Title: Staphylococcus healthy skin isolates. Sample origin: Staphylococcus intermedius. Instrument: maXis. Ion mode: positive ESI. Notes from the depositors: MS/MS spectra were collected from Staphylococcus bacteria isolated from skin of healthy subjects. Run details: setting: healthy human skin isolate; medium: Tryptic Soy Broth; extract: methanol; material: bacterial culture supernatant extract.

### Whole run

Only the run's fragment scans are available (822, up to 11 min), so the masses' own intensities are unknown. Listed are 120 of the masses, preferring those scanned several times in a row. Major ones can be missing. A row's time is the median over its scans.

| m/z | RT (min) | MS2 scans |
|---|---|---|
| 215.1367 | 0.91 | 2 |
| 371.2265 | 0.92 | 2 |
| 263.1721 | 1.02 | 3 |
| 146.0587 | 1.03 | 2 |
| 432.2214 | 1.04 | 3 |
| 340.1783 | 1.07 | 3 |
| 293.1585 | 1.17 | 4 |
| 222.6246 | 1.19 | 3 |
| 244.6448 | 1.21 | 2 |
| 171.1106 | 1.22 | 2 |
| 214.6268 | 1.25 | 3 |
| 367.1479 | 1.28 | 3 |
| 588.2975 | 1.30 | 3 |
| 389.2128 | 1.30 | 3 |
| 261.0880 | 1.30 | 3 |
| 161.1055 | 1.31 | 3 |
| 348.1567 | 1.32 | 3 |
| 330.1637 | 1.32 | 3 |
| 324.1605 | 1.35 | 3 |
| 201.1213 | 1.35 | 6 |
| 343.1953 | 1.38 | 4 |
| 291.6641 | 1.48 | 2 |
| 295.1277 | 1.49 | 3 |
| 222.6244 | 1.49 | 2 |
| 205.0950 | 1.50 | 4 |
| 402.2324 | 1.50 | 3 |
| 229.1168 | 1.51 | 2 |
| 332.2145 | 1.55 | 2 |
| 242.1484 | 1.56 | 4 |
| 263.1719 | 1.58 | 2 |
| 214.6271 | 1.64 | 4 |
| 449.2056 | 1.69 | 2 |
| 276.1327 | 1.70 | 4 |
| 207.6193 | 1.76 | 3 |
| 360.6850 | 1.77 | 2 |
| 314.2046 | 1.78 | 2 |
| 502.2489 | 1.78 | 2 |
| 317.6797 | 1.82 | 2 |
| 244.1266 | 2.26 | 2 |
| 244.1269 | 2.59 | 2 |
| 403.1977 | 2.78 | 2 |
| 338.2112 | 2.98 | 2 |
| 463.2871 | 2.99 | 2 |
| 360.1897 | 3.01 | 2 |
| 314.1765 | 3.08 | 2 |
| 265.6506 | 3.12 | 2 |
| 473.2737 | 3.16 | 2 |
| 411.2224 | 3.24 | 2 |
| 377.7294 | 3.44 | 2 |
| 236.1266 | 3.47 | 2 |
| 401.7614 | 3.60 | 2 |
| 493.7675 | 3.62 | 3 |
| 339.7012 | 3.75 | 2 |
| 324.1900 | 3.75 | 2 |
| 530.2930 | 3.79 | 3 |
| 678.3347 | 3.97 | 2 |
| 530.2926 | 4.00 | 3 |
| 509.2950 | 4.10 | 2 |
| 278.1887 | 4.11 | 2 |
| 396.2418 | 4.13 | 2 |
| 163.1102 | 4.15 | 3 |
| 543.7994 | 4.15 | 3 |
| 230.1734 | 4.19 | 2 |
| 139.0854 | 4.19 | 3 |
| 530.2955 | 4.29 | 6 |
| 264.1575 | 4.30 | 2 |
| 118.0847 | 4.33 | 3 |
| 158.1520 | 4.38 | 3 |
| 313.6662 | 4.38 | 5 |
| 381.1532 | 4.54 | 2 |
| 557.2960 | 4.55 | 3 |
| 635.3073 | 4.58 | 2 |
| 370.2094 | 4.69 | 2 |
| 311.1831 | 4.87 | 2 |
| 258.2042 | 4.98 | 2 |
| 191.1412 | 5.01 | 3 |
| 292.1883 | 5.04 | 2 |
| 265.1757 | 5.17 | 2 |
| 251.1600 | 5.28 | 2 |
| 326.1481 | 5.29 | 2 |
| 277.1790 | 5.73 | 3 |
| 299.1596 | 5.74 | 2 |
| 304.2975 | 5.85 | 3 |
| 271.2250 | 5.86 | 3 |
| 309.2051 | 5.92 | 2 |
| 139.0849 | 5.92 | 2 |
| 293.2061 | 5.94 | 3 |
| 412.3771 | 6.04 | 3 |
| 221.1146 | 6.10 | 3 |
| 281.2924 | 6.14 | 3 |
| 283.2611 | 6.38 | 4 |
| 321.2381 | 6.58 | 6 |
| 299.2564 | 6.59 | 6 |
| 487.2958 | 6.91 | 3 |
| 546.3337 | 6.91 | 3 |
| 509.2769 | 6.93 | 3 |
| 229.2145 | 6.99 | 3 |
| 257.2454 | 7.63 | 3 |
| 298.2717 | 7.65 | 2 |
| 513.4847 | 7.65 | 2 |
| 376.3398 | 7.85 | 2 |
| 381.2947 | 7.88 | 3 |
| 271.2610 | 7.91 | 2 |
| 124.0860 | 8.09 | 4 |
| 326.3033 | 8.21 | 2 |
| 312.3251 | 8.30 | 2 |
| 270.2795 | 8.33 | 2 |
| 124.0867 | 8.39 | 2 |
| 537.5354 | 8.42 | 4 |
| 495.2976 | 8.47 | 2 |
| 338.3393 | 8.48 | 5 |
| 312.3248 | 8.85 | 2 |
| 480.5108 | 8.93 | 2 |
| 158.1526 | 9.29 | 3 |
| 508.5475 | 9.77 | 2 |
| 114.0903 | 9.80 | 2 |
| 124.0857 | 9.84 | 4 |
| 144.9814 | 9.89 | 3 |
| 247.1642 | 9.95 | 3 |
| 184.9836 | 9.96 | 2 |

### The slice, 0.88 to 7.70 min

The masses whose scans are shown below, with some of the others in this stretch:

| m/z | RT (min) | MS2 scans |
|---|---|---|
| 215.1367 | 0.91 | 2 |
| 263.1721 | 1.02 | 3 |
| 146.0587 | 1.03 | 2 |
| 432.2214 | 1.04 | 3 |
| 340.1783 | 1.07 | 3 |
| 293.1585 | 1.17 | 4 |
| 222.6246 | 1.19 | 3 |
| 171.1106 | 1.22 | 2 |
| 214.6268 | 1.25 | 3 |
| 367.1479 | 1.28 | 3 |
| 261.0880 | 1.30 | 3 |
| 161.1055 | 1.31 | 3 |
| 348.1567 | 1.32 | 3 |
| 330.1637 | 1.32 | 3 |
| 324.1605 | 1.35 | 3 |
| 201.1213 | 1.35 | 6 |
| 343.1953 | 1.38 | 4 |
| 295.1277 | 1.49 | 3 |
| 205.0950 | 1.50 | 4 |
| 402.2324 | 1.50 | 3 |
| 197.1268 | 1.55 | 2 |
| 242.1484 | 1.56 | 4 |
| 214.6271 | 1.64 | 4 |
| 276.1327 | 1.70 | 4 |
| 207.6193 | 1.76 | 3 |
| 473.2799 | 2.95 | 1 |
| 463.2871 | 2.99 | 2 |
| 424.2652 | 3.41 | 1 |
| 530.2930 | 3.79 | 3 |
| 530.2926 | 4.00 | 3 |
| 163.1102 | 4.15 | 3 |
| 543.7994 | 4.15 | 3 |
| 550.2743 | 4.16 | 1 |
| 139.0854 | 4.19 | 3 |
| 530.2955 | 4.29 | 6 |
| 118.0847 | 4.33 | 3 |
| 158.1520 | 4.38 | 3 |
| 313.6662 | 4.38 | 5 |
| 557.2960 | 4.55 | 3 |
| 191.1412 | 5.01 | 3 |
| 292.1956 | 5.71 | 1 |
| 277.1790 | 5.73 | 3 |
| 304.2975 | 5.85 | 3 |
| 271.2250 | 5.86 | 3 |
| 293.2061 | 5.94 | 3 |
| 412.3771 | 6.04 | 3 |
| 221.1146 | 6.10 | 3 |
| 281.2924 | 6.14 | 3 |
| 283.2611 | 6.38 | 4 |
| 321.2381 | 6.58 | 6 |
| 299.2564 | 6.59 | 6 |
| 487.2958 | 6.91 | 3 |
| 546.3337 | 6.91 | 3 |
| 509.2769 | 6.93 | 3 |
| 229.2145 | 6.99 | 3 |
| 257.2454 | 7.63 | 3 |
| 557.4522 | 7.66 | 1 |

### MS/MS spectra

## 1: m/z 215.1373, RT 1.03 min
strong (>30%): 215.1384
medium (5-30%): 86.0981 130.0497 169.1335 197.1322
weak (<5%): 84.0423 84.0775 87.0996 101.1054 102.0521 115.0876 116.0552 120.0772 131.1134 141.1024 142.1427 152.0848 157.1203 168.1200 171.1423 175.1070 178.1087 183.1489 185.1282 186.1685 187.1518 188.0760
Losses from the precursor: CH2O to 185.1282, CH2O2 to 169.1335. C10H19N2O3+; most likely C10H18N2O3 as [M+H]+. No structure assigned. This scan alone may not settle the call.

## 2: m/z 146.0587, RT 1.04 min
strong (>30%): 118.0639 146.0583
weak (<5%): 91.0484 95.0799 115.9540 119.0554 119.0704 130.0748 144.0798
Losses from the precursor: CO to 118.0639. The ion is C9H8NO+. This scan alone may not settle the call.

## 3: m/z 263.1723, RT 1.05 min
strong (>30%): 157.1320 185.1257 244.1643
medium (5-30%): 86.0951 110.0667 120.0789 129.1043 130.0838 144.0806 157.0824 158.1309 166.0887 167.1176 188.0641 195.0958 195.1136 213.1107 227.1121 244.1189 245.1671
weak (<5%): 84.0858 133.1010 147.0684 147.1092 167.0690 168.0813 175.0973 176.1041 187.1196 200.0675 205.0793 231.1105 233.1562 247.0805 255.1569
Losses from the precursor: C6H6 to 185.1257. Low-mass fragments fit 86.0951 C5H12N+. No confident formula. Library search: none.

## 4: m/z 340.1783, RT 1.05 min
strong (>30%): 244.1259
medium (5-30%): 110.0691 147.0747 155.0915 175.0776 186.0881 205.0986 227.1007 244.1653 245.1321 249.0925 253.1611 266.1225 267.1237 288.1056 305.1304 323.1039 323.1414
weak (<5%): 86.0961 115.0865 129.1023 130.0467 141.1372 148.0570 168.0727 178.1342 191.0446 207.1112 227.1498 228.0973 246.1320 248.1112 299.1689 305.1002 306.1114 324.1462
Ion formula probably C18H22N5O2+. This scan alone may not settle the call. Much of the strong signal is not assigned to this ion.

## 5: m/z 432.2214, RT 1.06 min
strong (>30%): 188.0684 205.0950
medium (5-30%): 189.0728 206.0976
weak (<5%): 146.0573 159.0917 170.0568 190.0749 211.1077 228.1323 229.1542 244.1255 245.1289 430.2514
Tentatively CC(C)CC(NC(=O)C(N)CC(N)=O)C(=O)NC(Cc1c[nH]c2ccccc12)C(=O)O or a related isomer (C21H29N5O5, [M+H]+). Class: Polypeptides.
Structure candidates for C21H29N5O5 [M+H]+, most likely first: CC(C)CC(NC(=O)C(N)CC(N)=O)C(=O)NC(Cc1c[nH]c2ccccc12)C(=O)O: 0.23 | CCC(C)C(NC(=O)C(N)CC(N)=O)C(=O)NC(Cc1c[nH]c2ccccc12)C(=O)O: 0.07 | not listed: 0.70

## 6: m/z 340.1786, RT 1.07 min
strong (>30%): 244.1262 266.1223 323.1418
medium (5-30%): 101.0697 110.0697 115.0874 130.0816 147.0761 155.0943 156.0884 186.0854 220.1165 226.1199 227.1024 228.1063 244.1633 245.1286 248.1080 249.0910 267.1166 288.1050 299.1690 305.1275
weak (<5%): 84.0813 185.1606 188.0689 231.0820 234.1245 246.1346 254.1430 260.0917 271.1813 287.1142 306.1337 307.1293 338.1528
Ion formula probably C18H22N5O2+. This scan alone may not settle the call. Much of the strong signal is not assigned to this ion.

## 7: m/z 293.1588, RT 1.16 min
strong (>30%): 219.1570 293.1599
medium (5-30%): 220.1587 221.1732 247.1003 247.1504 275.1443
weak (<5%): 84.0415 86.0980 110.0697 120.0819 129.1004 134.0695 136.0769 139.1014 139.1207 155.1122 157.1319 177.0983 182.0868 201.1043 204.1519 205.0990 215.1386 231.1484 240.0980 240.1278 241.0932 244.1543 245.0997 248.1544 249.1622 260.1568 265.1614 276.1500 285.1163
Losses from the precursor: C2H2O3 to 219.1570. Ion formula probably C14H21N4O3+. This scan alone may not settle the call.

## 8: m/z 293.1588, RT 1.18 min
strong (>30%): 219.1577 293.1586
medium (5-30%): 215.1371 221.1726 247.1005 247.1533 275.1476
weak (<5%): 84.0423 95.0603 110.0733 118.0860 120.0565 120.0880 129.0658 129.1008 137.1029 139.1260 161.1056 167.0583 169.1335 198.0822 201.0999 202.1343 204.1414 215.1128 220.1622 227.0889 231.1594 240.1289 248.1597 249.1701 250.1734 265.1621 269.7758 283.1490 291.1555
Losses from the precursor: H2O to 275.1476, CO to 265.1621, CH2O2 to 247.1533, C2H2O3 to 219.1577. Ion formula probably C14H21N4O3+.

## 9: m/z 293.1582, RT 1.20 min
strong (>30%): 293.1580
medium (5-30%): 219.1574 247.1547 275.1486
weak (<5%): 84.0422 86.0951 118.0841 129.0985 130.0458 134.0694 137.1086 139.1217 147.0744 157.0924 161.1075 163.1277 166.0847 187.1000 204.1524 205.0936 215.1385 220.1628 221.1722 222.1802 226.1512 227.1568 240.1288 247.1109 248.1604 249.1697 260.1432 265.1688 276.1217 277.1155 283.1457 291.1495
Losses from the precursor: H2O to 275.1486, CH2O2 to 247.1547, C2H2O3 to 219.1574. Ion formula probably C14H21N4O3+.

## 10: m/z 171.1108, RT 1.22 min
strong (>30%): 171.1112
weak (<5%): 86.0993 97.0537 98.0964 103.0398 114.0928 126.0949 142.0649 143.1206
The ion is C8H15N2O2+. This scan alone may not settle the call.

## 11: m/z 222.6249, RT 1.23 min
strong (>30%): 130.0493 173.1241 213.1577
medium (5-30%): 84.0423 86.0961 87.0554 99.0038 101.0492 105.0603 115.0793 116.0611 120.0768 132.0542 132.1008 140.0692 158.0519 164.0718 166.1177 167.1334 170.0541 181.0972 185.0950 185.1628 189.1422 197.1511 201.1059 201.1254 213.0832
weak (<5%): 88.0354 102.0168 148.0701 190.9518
No confident formula. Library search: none.

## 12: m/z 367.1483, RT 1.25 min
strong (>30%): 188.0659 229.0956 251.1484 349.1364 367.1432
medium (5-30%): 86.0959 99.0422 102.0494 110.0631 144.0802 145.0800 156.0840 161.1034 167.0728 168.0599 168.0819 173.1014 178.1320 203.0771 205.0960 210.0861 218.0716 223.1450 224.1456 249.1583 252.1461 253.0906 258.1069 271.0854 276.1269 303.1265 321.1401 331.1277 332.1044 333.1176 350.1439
Losses from the precursor: H2O to 349.1364, 2 H2O to 331.1277, C6H10O5 to 205.0960. Low-mass fragments fit 86.0959 C5H12N+. No confident formula. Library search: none.

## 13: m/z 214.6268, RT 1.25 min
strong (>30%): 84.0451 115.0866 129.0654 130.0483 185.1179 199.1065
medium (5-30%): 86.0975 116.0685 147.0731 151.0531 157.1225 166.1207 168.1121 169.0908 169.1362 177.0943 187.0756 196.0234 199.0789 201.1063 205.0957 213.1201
No confident formula. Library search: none.

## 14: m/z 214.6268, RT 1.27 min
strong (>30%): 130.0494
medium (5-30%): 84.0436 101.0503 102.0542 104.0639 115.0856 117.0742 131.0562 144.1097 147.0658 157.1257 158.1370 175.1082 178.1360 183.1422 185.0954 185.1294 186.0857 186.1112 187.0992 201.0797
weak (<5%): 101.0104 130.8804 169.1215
No confident formula. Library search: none.

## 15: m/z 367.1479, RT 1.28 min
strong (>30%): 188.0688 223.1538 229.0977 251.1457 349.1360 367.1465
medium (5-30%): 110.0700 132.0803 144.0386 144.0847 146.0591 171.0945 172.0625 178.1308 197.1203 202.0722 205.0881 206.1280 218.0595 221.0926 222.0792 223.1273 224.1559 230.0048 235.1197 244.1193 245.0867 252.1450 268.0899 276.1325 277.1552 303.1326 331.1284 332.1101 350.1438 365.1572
Losses from the precursor: H2O to 349.1360, H2O + NH3 to 332.1101, 2 H2O to 331.1284, CH2O2 + H2O to 303.1326. C17H23N2O7+; most likely C17H22N2O7 as [M+H]+. No structure assigned. This scan alone may not settle the call.

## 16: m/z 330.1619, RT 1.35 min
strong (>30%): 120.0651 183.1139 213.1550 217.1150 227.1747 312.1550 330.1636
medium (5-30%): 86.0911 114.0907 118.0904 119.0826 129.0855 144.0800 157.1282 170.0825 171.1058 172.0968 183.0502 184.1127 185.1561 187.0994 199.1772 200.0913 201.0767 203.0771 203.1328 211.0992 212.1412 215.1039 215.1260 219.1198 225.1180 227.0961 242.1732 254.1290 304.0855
Ion formula probably C14H24N3O6+. This scan alone may not settle the call.

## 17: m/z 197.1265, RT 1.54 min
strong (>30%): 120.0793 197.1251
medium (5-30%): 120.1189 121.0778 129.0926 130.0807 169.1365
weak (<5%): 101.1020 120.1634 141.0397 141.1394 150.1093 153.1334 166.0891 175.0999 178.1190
Low-mass fragments fit 141.1394 C8H17N2+, 129.0926 C7H13O2+. No confident formula. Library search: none.

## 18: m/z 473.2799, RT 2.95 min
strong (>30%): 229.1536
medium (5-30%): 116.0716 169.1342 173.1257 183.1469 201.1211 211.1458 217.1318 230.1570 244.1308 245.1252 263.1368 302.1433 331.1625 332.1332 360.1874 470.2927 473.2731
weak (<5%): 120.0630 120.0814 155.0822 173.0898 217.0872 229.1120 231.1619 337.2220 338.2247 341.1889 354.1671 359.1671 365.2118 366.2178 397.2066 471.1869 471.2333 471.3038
C25H37N4O5+; most likely C25H36N4O5 as [M+H]+. No structure assigned. Class: Polypeptides. This scan alone may not settle the call.
Structure candidates for C25H36N4O5 [M+H]+, most likely first: CCC(C)C(NC(=O)C1CCCN1C(=O)C(Cc1ccccc1)NC(=O)C1CCCN1)C(=O)O (in silico): 0.15 | CC(C)CC(NC(=O)C1CCCN1C(=O)C(Cc1ccccc1)NC(=O)C1CCCN1)C(=O)O (in silico): 0.03 | not listed: 0.82

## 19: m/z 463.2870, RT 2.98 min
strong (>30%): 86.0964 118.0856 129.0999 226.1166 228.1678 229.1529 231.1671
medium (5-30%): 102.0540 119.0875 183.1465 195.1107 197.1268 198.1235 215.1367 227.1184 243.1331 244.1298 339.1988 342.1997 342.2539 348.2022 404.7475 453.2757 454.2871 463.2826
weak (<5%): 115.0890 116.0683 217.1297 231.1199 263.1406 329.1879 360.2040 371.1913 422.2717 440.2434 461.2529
Ion formula probably C22H40N4NaO5+. This ion alone may not settle the call.

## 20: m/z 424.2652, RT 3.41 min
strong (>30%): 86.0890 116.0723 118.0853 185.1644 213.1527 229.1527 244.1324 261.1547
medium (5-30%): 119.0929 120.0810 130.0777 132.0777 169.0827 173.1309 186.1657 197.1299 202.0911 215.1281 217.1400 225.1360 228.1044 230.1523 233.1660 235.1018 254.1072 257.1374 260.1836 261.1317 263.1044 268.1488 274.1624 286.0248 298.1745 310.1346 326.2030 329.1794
Low-mass fragments fit 118.0853 C5H12NO2+, 116.0723 C5H10NO2+. No confident formula. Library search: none.

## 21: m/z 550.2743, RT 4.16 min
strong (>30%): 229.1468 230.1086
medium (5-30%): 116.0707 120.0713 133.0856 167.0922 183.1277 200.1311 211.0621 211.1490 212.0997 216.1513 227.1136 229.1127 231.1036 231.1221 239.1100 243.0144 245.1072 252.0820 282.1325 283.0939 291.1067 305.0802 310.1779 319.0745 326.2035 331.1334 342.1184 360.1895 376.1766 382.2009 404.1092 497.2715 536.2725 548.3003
Low-mass fragments fit 116.0707 C5H10NO2+. Candidate ion formulas, none certain: C25H45NO10P+ 0.10. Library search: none.

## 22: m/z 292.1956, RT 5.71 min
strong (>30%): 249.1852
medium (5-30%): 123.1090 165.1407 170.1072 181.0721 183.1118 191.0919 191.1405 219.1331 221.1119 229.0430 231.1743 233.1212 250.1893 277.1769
Ion formula probably C18H27O3+. What was isolated is the M+1 isotope of that ion.

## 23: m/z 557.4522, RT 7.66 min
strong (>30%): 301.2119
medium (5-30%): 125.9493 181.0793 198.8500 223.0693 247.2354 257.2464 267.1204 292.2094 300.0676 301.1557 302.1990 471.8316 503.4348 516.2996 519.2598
Candidate ion formulas, none certain: C31H61N2O6+ 0.13. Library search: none.

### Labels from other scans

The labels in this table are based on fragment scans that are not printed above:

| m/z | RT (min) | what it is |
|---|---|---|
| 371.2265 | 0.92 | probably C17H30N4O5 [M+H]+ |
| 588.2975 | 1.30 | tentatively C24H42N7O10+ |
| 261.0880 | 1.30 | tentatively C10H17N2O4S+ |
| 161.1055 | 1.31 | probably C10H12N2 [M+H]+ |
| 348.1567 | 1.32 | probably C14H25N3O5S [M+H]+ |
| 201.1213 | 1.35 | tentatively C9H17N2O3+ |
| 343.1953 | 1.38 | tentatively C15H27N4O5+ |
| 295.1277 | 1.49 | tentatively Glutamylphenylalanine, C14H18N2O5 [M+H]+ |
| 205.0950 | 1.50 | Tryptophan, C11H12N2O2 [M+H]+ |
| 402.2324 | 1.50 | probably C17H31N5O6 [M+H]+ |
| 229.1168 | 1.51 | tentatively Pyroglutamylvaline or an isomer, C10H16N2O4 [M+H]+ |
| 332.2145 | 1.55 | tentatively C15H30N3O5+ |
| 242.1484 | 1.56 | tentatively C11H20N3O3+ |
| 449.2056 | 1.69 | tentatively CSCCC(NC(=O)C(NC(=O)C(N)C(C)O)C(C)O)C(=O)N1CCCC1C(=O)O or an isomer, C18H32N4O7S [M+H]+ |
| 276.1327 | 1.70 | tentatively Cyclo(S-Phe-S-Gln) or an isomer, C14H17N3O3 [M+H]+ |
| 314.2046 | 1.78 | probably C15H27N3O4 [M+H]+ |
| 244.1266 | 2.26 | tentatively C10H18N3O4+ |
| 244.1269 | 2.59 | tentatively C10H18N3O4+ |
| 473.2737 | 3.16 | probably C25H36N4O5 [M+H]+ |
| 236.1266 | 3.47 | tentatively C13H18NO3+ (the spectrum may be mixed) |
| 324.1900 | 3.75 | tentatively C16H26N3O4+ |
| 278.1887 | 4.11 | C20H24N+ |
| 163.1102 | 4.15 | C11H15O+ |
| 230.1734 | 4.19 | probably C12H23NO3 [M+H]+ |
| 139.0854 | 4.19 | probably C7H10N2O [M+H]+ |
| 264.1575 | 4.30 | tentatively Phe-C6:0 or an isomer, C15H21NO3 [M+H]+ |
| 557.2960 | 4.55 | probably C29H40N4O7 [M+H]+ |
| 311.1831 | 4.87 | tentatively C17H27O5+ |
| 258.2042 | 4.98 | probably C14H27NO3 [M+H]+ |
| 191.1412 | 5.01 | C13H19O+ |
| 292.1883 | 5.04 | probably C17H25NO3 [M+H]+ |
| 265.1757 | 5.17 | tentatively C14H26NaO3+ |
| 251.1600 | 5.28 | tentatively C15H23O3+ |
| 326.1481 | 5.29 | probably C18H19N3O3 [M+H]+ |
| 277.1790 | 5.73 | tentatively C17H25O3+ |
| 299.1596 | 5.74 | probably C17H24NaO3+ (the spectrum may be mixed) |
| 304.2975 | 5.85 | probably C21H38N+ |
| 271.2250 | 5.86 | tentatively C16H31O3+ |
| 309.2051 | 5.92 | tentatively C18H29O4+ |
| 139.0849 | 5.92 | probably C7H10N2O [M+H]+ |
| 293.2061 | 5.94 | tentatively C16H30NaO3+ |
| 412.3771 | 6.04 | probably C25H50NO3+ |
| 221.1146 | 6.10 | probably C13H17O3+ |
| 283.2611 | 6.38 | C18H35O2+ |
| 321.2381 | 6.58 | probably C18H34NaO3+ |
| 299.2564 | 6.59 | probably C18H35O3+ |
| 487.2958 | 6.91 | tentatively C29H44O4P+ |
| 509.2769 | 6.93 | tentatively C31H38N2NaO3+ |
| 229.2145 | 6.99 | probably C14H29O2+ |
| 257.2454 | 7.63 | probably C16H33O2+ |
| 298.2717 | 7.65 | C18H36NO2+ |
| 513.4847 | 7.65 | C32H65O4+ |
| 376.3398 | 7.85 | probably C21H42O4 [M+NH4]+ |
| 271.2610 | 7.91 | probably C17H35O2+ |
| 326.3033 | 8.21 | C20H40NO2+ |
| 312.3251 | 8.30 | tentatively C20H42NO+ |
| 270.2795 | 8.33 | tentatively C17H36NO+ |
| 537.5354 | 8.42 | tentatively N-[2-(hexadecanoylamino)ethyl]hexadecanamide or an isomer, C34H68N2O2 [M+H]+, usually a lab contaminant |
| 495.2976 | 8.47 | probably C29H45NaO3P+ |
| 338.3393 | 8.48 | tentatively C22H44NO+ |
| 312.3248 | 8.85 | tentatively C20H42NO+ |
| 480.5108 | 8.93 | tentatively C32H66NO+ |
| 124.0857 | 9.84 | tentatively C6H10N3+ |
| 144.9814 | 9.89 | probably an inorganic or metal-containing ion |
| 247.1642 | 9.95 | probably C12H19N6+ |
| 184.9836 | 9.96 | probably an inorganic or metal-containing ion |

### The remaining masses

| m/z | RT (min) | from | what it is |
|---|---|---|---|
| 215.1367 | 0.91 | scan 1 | probably C10H18N2O3 [M+H]+ |
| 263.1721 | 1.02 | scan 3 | unassigned |
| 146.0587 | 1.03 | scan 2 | probably C9H8NO+ |
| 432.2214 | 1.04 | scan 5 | tentatively CC(C)CC(NC(=O)C(N)CC(N)=O)C(=O)NC(Cc1c[nH]c2ccccc12)C(=O)O or an isomer, C21H29N5O5 [M+H]+ |
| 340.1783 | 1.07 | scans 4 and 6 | tentatively C18H22N5O2+ (the spectrum may be mixed) |
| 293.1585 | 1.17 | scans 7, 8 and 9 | tentatively C14H21N4O3+ |
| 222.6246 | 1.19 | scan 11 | unassigned |
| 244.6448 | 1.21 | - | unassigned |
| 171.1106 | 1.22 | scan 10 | probably C8H15N2O2+ |
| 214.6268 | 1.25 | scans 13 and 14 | unassigned |
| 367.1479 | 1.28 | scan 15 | probably C17H22N2O7 [M+H]+ |
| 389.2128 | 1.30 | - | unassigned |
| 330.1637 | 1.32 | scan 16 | tentatively C14H24N3O6+ |
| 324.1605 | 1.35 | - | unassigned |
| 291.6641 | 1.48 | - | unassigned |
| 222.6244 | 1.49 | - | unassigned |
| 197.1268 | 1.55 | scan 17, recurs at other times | unassigned (perhaps background, or a peak's tail) |
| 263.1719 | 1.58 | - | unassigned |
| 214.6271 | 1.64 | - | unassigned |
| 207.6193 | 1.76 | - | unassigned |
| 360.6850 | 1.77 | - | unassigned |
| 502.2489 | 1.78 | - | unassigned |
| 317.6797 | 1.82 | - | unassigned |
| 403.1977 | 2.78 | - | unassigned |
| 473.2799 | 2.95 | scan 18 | probably C25H36N4O5 [M+H]+ |
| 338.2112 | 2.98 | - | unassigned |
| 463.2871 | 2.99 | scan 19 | tentatively C22H40N4NaO5+ |
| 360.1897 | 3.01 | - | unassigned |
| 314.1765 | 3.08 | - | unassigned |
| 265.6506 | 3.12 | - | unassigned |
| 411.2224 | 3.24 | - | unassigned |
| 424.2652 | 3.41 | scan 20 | unassigned |
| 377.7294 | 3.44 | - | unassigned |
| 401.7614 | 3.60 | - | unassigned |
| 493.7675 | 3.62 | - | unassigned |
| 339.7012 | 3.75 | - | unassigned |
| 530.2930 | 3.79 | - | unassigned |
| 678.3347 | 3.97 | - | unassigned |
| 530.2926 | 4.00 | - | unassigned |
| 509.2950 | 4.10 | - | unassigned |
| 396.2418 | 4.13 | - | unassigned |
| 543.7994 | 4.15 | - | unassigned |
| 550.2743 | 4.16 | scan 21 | unassigned |
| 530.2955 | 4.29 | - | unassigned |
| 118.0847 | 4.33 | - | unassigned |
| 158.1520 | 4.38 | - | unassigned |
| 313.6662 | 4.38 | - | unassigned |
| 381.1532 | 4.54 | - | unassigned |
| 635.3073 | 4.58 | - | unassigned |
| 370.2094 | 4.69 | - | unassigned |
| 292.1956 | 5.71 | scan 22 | perhaps an isotope peak of C18H27O3+ |
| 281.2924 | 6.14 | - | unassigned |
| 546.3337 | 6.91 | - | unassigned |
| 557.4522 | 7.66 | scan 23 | unassigned |
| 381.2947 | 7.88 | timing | probably [M+Na]+ of the molecule that gives 376.3398 (C21H42O4) |
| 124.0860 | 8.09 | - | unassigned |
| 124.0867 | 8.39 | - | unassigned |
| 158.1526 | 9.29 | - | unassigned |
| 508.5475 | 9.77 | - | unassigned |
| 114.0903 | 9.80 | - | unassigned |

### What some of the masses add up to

- At 7.85 min, 2 masses probably come from one molecule, C21H42O4: 376.3398 [M+NH4]+ and 381.2947 [M+Na]+.